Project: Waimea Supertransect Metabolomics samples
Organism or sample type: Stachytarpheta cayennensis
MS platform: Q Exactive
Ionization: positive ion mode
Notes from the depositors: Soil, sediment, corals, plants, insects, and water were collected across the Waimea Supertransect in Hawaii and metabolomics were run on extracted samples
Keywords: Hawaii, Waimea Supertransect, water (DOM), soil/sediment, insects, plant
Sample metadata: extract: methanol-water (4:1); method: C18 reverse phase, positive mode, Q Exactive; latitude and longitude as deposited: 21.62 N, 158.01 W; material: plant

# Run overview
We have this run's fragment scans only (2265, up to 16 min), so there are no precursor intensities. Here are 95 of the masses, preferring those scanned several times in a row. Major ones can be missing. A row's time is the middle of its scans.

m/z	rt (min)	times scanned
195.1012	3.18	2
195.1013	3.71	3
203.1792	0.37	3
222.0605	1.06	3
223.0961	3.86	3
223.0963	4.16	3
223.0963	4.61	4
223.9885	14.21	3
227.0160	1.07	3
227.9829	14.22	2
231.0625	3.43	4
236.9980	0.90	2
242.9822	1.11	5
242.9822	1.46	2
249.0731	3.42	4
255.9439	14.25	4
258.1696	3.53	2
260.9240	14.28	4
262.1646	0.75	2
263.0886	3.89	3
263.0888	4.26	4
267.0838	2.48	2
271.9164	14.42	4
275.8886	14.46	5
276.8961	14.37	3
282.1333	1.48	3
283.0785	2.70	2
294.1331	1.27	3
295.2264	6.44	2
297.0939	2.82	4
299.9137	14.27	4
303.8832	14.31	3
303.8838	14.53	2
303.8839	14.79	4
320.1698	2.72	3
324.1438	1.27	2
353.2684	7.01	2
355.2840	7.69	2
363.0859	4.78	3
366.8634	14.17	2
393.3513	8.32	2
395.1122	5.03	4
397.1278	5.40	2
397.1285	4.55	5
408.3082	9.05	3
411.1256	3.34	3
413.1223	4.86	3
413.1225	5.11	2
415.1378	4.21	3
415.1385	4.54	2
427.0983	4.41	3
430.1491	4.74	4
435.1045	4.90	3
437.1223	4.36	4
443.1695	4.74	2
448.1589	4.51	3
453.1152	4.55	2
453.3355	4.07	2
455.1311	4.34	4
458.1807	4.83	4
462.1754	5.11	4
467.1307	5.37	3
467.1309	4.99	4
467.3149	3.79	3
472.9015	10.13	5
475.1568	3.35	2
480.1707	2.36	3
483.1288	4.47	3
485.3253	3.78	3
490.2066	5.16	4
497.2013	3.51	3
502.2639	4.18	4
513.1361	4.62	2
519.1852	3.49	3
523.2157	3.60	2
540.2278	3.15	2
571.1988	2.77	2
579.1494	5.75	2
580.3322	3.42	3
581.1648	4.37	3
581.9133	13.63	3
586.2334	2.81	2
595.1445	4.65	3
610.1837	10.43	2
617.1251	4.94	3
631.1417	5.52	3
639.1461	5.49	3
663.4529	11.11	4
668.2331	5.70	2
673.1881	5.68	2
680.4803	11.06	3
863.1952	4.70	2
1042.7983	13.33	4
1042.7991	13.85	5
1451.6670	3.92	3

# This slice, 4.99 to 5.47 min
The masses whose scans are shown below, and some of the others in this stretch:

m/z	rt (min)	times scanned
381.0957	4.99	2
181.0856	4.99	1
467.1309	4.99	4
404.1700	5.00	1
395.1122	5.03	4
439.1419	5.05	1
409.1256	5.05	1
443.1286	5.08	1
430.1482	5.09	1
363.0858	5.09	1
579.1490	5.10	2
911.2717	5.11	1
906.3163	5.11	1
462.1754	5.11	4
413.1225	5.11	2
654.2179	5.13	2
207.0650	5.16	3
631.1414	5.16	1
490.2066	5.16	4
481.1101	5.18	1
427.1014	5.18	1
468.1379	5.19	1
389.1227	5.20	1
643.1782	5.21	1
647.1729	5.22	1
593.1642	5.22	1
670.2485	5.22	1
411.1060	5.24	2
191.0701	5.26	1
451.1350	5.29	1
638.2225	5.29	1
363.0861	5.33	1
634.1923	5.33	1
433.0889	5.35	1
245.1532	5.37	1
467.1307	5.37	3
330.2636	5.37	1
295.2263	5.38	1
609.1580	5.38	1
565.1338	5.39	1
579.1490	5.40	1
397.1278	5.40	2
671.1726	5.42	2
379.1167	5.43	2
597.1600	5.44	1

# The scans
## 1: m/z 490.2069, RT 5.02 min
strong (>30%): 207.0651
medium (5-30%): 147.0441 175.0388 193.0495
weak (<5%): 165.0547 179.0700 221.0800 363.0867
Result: Best ion formula, uncertain: C25H32NO9+. (p = 0.51).
Peak assignments: 207.0651 C11H11O4+; 193.0495 C10H9O4+; 175.0388 C10H7O3+; 147.0441 C9H7O2+

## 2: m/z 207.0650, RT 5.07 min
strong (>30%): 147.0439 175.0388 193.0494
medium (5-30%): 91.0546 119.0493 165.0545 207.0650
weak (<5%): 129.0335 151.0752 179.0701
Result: Ion formula C11H11O4+; adduct and structure open. (p = 1.00).
Peak assignments: 207.0650 precursor; 193.0494 C10H9O4+ loss of CH2; 175.0388 C10H7O3+ loss of CH4O; 165.0545 C9H9O3+ loss of C2H2O; 147.0439 C9H7O2+ loss of C2H4O2; 119.0493 C8H7O+ loss of C3H4O3; 91.0546 C7H7+ loss of C4H4O4

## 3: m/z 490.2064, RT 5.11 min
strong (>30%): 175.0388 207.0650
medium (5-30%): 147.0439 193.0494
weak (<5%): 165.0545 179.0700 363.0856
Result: Best ion formula, uncertain: C25H32NO9+. (p = 0.51).
Peak assignments: 207.0650 C11H11O4+; 193.0494 C10H9O4+; 175.0388 C10H7O3+; 147.0439 C9H7O2+

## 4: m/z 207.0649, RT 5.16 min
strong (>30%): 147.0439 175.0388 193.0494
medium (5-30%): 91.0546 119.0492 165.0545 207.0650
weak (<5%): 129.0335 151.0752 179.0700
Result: Ion formula C11H11O4+; adduct and structure open. (p = 1.00).
Peak assignments: 207.0650 precursor; 193.0494 C10H9O4+ loss of CH2; 175.0388 C10H7O3+ loss of CH4O; 165.0545 C9H9O3+ loss of C2H2O; 147.0439 C9H7O2+ loss of C2H4O2; 119.0492 C8H7O+ loss of C3H4O3; 91.0546 C7H7+ loss of C4H4O4

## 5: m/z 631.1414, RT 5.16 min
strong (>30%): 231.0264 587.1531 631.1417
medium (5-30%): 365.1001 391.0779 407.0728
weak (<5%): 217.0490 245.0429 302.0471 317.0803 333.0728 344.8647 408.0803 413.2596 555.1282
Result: Likely formula C31H28O13 ([M+Na]+, ion C31H28NaO13+). (p = 0.97).
Peak assignments: 631.1417 precursor; 587.1531 C30H28NaO11+ loss of CO2; 407.0728 C20H16NaO8+; 365.1001 C19H18NaO6+; 333.0728 C18H14NaO5+; 317.0803 C20H13O4+; 245.0429 C11H10NaO5+; 231.0264 C10H8NaO5+; 217.0490 C12H9O4+
Possible structures for C31H28O13 [M+Na]+ (probability): COc1cc(C=CC(=O)O)ccc1OC(=Cc1ccc(OC(=Cc2cc(OC)c(O)c(OC)c2)C(=O)O)c(OC)c1)C(=O)O (in silico): 0.05; COc1cc(C=CC(=O)O)cc(-c2cc(C=C(Oc3c(OC)cc(C=CC(=O)O)cc3OC)C(=O)O)cc(OC)c2O)c1O (in silico): 0.03; COc1cc(C=CC(=O)O)ccc1OC(=Cc1cc(OC)c(O)c(-c2cc(C=CC(=O)O)c(O)c(OC)c2OC)c1)C(=O)O (in silico): 0.03; something else: 0.89

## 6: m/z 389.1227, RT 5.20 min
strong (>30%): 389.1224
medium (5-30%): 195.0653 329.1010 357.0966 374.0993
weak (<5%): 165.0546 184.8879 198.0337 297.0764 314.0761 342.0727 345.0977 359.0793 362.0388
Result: Ion formula C20H21O8+; adduct and structure open. (p = 0.98).
Peak assignments: 389.1224 precursor; 374.0993 C19H18O8+•; 357.0966 C19H17O7+ loss of CH4O; 345.0977 C18H17O7+ loss of C2H4O; 342.0727 C18H14O7+•; 297.0764 C17H13O5+ loss of C3H8O3; 195.0653 C10H11O4+ loss of C10H10O4; 165.0546 C9H9O3+

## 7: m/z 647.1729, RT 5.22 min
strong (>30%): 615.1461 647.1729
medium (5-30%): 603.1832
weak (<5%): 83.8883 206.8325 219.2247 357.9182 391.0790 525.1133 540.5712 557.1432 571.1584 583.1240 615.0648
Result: Best ion formula, uncertain: C32H32NaO13+. (p = 0.87).
Peak assignments: 647.1729 precursor; 615.1461 C31H28NaO12+ loss of CH4O; 603.1832 C31H32NaO11+ loss of CO2; 571.1584 C30H28NaO10+ loss of C2H4O3

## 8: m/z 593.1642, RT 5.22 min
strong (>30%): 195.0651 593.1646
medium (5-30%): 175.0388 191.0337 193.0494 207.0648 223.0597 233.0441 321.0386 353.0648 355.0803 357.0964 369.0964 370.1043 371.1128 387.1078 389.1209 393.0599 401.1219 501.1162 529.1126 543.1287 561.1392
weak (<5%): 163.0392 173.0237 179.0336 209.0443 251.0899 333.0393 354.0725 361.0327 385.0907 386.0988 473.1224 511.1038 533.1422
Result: Best ion formula, uncertain: C31H29O12+. (p = 0.69).
Peak assignments: 593.1646 precursor; 561.1392 C30H25O11+ loss of CH4O; 543.1287 C30H23O10+; 529.1126 C29H21O10+; 393.0599 C21H13O8+; 387.1078 C20H19O8+; 371.1128 C20H19O7+; 370.1043 C20H18O7+•; 369.0964 C20H17O7+; 357.0964 C19H17O7+; 353.0648 C19H13O7+; 233.0441 C12H9O5+; 223.0597 C11H11O5+; 207.0648 C11H11O4+; 195.0651 C10H11O4+; 193.0494 C10H9O4+; 191.0337 C10H7O4+; 175.0388 C10H7O3+

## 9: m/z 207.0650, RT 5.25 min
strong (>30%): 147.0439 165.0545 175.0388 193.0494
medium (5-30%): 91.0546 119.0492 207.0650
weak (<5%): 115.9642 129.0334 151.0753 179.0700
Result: Ion formula C11H11O4+; adduct and structure open. (p = 1.00).
Peak assignments: 207.0650 precursor; 193.0494 C10H9O4+ loss of CH2; 175.0388 C10H7O3+ loss of CH4O; 165.0545 C9H9O3+ loss of C2H2O; 147.0439 C9H7O2+ loss of C2H4O2; 119.0492 C8H7O+ loss of C3H4O3; 91.0546 C7H7+ loss of C4H4O4

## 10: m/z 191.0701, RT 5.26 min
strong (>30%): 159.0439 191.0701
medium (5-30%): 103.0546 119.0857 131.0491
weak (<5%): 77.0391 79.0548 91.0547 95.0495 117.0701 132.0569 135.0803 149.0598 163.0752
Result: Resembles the [M+H-H2O]+ spectrum of Sinapyl alcohol (COc1cc(C=CCO)cc(OC)c1O, m/z 193.0859); the precursor differs by -H2. That gives C11H11O3+. The link is tentative.
Peak assignments: 191.0701 precursor; 163.0752 C10H11O2+ loss of CO; 159.0439 C10H7O2+ loss of CH4O; 149.0598 C9H9O2+ loss of C2H2O; 135.0803 C9H11O+ loss of C2O2; 131.0491 C9H7O+ loss of C2H4O2; 119.0857 C9H11+ loss of C2O3; 117.0701 C9H9+ loss of C2H2O3; 103.0546 C8H7+ loss of C3H4O3; 95.0495 C6H7O+ loss of C5H4O2; 91.0547 C7H7+ loss of C4H4O3; 79.0548 C6H7+ loss of C5H4O3; 77.0391 C6H5+ loss of C5H6O3

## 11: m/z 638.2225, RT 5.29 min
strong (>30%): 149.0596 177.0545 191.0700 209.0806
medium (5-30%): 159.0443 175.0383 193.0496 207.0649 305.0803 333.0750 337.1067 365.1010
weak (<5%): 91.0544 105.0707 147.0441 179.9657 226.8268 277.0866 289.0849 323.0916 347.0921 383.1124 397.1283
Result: Likely formula C33H32O12 ([M+NH4]+, ion C33H36NO12+). (p = 0.91).
Peak assignments: 337.1067 C20H17O5+; 305.0803 C19H13O4+; 209.0806 C11H13O4+; 207.0649 C11H11O4+; 193.0496 C10H9O4+; 191.0700 C11H11O3+; 177.0545 C10H9O3+; 175.0383 C10H7O3+; 159.0443 C10H7O2+; 149.0596 C9H9O2+

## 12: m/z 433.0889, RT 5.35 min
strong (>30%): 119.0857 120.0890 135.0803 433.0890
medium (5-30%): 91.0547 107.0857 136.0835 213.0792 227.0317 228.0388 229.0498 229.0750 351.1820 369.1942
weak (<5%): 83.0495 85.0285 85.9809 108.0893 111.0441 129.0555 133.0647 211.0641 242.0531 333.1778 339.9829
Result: Likely formula C22H18O8 ([M+Na]+, ion C22H18NaO8+). (p = 0.92).
Peak assignments: 433.0890 precursor; 229.0498 C13H9O4+; 227.0317 C11H8NaO4+; 135.0803 C9H11O+; 119.0857 C9H11+; 107.0857 C8H11+; 91.0547 C7H7+

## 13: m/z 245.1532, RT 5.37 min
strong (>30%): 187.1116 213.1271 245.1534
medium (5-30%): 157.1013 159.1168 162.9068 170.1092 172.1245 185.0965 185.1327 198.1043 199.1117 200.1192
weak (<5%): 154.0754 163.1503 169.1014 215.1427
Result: Ion formula C16H21O2+; adduct and structure open. (p = 1.00).
Peak assignments: 245.1534 precursor; 215.1427 C15H19O+ loss of CH2O; 213.1271 C15H17O+ loss of CH4O; 200.1192 C14H16O+•; 199.1117 C14H15O+ loss of C2H6O; 198.1043 C14H14O+•; 187.1116 C13H15O+ loss of C3H6O; 185.1327 C14H17+ loss of C2H4O2; 185.0965 C13H13O+ loss of C3H8O; 159.1168 C12H15+ loss of C4H6O2; 157.1013 C12H13+ loss of C4H8O2

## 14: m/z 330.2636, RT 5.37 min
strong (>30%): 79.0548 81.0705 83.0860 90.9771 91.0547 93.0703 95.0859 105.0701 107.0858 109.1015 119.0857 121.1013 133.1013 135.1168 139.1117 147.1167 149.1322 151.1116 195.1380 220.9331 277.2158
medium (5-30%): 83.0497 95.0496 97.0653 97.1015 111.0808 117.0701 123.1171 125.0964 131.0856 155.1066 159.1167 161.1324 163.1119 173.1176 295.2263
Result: Likely formula C18H32O4 ([M+NH4]+, ion C18H36NO4+). (p = 0.94).
Peak assignments: 295.2263 C18H31O3+ loss of H2O + NH3; 277.2158 C18H29O2+ loss of 2 H2O + NH3; 173.1176 C9H17O3+ loss of C9H19NO; 163.1119 C11H15O+; 161.1324 C12H17+; 159.1167 C12H15+; 155.1066 C9H15O2+ loss of C9H21NO2; 151.1116 C10H15O+; 149.1322 C11H17+; 147.1167 C11H15+; 139.1117 C9H15O+ loss of C9H21NO3; 135.1168 C10H15+; 133.1013 C10H13+; 131.0856 C10H11+; 125.0964 C8H13O+; 123.1171 C9H15+; 121.1013 C9H13+; 119.0857 C9H11+; 117.0701 C9H9+; 111.0808 C7H11O+; 109.1015 C8H13+; 107.0858 C8H11+; 105.0701 C8H9+; 97.1015 C7H13+; 97.0653 C6H9O+; 95.0859 C7H11+; 95.0496 C6H7O+; 93.0703 C7H9+; 91.0547 C7H7+; 83.0860 C6H11+; 83.0497 C5H7O+; 81.0705 C6H9+; 79.0548 C6H7+

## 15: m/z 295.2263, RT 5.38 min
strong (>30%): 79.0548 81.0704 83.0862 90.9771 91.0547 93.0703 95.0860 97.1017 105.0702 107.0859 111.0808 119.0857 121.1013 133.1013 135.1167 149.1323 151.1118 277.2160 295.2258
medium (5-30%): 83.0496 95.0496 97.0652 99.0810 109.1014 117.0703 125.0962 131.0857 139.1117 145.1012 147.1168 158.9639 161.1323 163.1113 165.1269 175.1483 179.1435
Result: Appears at about the same time as scan 14, and together they fit one molecule, C18H32O4, as [M+NH4]+ there and [M+H-H2O]+ here. So this ion is probably C18H31O3+.
Peak assignments: 295.2258 precursor; 277.2160 C18H29O2+ loss of H2O; 179.1435 C12H19O+ loss of C6H12O2; 175.1483 C13H19+ loss of C5H12O3; 165.1269 C11H17O+ loss of C7H14O2; 163.1113 C11H15O+ loss of C7H16O2; 161.1323 C12H17+ loss of C6H14O3; 151.1118 C10H15O+ loss of C8H16O2; 149.1323 C11H17+ loss of C7H14O3; 147.1168 C11H15+ loss of C7H16O3; 145.1012 C11H13+; 139.1117 C9H15O+ loss of C9H16O2; 135.1167 C10H15+ loss of C8H16O3; 133.1013 C10H13+ loss of C8H18O3; 131.0857 C10H11+; 125.0962 C8H13O+ loss of C10H18O2; 121.1013 C9H13+ loss of C9H18O3; 119.0857 C9H11+ loss of C9H20O3; 117.0703 C9H9+; 111.0808 C7H11O+ loss of C11H20O2; 109.1014 C8H13+ loss of C10H18O3; 107.0859 C8H11+ loss of C10H20O3; 105.0702 C8H9+ loss of C10H22O3; 99.0810 C6H11O+ loss of C12H20O2; 97.1017 C7H13+ loss of C11H18O3; 97.0652 C6H9O+ loss of C12H22O2; 95.0860 C7H11+; 95.0496 C6H7O+; 93.0703 C7H9+; 91.0547 C7H7+; 83.0862 C6H11+; 83.0496 C5H7O+; 81.0704 C6H9+; 79.0548 C6H7+

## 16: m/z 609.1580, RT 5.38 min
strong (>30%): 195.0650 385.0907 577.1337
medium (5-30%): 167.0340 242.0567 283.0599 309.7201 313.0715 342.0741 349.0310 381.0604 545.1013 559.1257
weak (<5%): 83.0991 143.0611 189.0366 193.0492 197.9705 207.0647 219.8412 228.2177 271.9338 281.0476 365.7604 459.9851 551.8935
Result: Likely formula C31H28O13 ([M+H]+, ion C31H29O13+). This ion alone may not settle the call. (p = 0.84).
Peak assignments: 577.1337 C30H25O12+ loss of CH4O; 559.1257 C30H23O11+; 381.0604 C20H13O8+; 313.0715 C17H13O6+; 283.0599 C16H11O5+; 207.0647 C11H11O4+; 195.0650 C10H11O4+; 193.0492 C10H9O4+; 167.0340 C8H7O4+

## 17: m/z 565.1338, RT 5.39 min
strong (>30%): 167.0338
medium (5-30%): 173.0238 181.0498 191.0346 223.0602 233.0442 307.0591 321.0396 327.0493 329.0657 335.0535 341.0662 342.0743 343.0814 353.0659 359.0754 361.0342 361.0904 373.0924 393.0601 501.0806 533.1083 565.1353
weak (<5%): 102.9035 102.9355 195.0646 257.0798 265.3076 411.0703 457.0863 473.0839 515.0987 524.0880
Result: Best ion formula, uncertain: C29H25O12+. (p = 0.77).
Peak assignments: 565.1353 precursor; 533.1083 C28H21O11+ loss of CH4O; 515.0987 C28H19O10+; 501.0806 C27H17O10+; 393.0601 C21H13O8+ loss of C8H12O4; 373.0924 C19H17O8+ loss of C10H8O4; 359.0754 C18H15O8+; 353.0659 C19H13O7+; 343.0814 C18H15O7+; 341.0662 C18H13O7+; 329.0657 C17H13O7+; 327.0493 C17H11O7+; 233.0442 C12H9O5+; 223.0602 C11H11O5+; 191.0346 C10H7O4+; 181.0498 C9H9O4+; 167.0338 C8H7O4+

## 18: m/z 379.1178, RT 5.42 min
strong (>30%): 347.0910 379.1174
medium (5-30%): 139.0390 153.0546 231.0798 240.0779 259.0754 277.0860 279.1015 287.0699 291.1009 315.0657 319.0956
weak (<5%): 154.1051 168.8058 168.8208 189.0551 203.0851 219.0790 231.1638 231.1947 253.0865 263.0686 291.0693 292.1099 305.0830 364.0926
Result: Ion formula C22H19O6+; adduct and structure open. (p = 0.92).
Peak assignments: 379.1174 precursor; 347.0910 C21H15O5+ loss of CH4O; 315.0657 C20H11O4+; 291.1009 C19H15O3+ loss of C3H4O3; 287.0699 C19H11O3+ loss of C3H8O3; 279.1015 C18H15O3+ loss of C4H4O3; 277.0860 C18H13O3+ loss of C4H6O3; 259.0754 C18H11O2+ loss of C4H8O4; 253.0865 C16H13O3+ loss of C6H6O3; 240.0779 C15H12O3+•; 231.0798 C17H11O+ loss of C5H8O5; 203.0851 C16H11+ loss of C6H8O6; 189.0551 C11H9O3+ loss of C11H10O3; 153.0546 C8H9O3+; 139.0390 C7H7O3+

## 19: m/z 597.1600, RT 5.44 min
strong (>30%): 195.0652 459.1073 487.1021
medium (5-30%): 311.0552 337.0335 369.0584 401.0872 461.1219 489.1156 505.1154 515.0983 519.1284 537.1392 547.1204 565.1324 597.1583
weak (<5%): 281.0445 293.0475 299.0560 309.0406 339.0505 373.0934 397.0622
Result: Best ion formula, uncertain: C30H29O13+. This ion alone may not settle the call. (p = 0.86).
Peak assignments: 597.1583 precursor; 537.1392 C28H25O11+ loss of C2H4O2; 519.1284 C28H23O10+ loss of C2H6O3; 515.0983 C28H19O10+; 487.1021 C27H19O9+; 459.1073 C26H19O8+ loss of C4H10O5; 401.0872 C20H17O9+ loss of C10H12O4; 373.0934 C19H17O8+; 339.0505 C18H11O7+; 311.0552 C17H11O6+; 309.0406 C17H9O6+; 299.0560 C16H11O6+; 281.0445 C16H9O5+; 195.0652 C10H11O4+

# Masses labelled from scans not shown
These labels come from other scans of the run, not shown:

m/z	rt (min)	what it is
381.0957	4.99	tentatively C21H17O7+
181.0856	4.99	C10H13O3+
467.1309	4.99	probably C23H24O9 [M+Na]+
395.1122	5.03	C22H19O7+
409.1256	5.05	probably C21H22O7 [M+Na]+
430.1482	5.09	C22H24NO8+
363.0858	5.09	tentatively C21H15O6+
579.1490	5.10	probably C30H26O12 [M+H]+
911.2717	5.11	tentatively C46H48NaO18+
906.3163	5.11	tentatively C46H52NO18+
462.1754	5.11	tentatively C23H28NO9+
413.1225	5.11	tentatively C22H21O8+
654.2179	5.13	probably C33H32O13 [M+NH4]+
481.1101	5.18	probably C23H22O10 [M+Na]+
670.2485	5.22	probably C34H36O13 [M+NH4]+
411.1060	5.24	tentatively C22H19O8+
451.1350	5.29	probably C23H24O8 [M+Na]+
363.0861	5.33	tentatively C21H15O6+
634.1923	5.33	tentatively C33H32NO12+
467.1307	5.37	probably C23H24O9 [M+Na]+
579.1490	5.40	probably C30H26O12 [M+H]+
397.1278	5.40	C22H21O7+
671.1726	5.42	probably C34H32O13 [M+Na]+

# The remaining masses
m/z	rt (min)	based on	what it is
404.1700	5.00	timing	probably [M+NH4]+ of the molecule that gives 409.1256 (C21H22O7)
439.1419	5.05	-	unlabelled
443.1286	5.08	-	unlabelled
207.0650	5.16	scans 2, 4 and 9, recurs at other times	C11H11O4+ (perhaps background, or a peak's tail)
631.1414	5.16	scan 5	probably C31H28O13 [M+Na]+
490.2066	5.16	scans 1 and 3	tentatively C25H32NO9+
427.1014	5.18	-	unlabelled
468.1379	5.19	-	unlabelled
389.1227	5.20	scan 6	C20H21O8+
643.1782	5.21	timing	probably [M+Na]+ of the molecule that gives 638.2225 (C33H32O12)
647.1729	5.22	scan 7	tentatively C32H32NaO13+
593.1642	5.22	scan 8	tentatively C31H29O12+
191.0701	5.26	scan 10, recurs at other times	C11H11O3+ (perhaps background, or a peak's tail)
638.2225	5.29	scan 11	probably C33H32O12 [M+NH4]+
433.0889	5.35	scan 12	probably C22H18O8 [M+Na]+
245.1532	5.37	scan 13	C16H21O2+
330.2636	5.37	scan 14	probably C18H32O4 [M+NH4]+
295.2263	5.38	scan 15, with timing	probably [M+H-H2O]+ of the molecule that gives 330.2636 (C18H32O4)
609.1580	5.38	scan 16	probably C31H28O13 [M+H]+
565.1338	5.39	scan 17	tentatively C29H25O12+
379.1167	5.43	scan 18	C22H19O6+
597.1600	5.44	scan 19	tentatively C30H29O13+

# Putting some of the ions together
- At 5.05 min, 2 masses probably come from one molecule, C21H22O7: 409.1256 [M+Na]+ and 404.1700 [M+NH4]+.
- At 5.29 min, 2 masses probably come from one molecule, C33H32O12: 638.2225 [M+NH4]+ and 643.1782 [M+Na]+.
- At 5.37 min, 2 masses probably come from one molecule, C18H32O4: 330.2636 [M+NH4]+ and 295.2263 [M+H-H2O]+.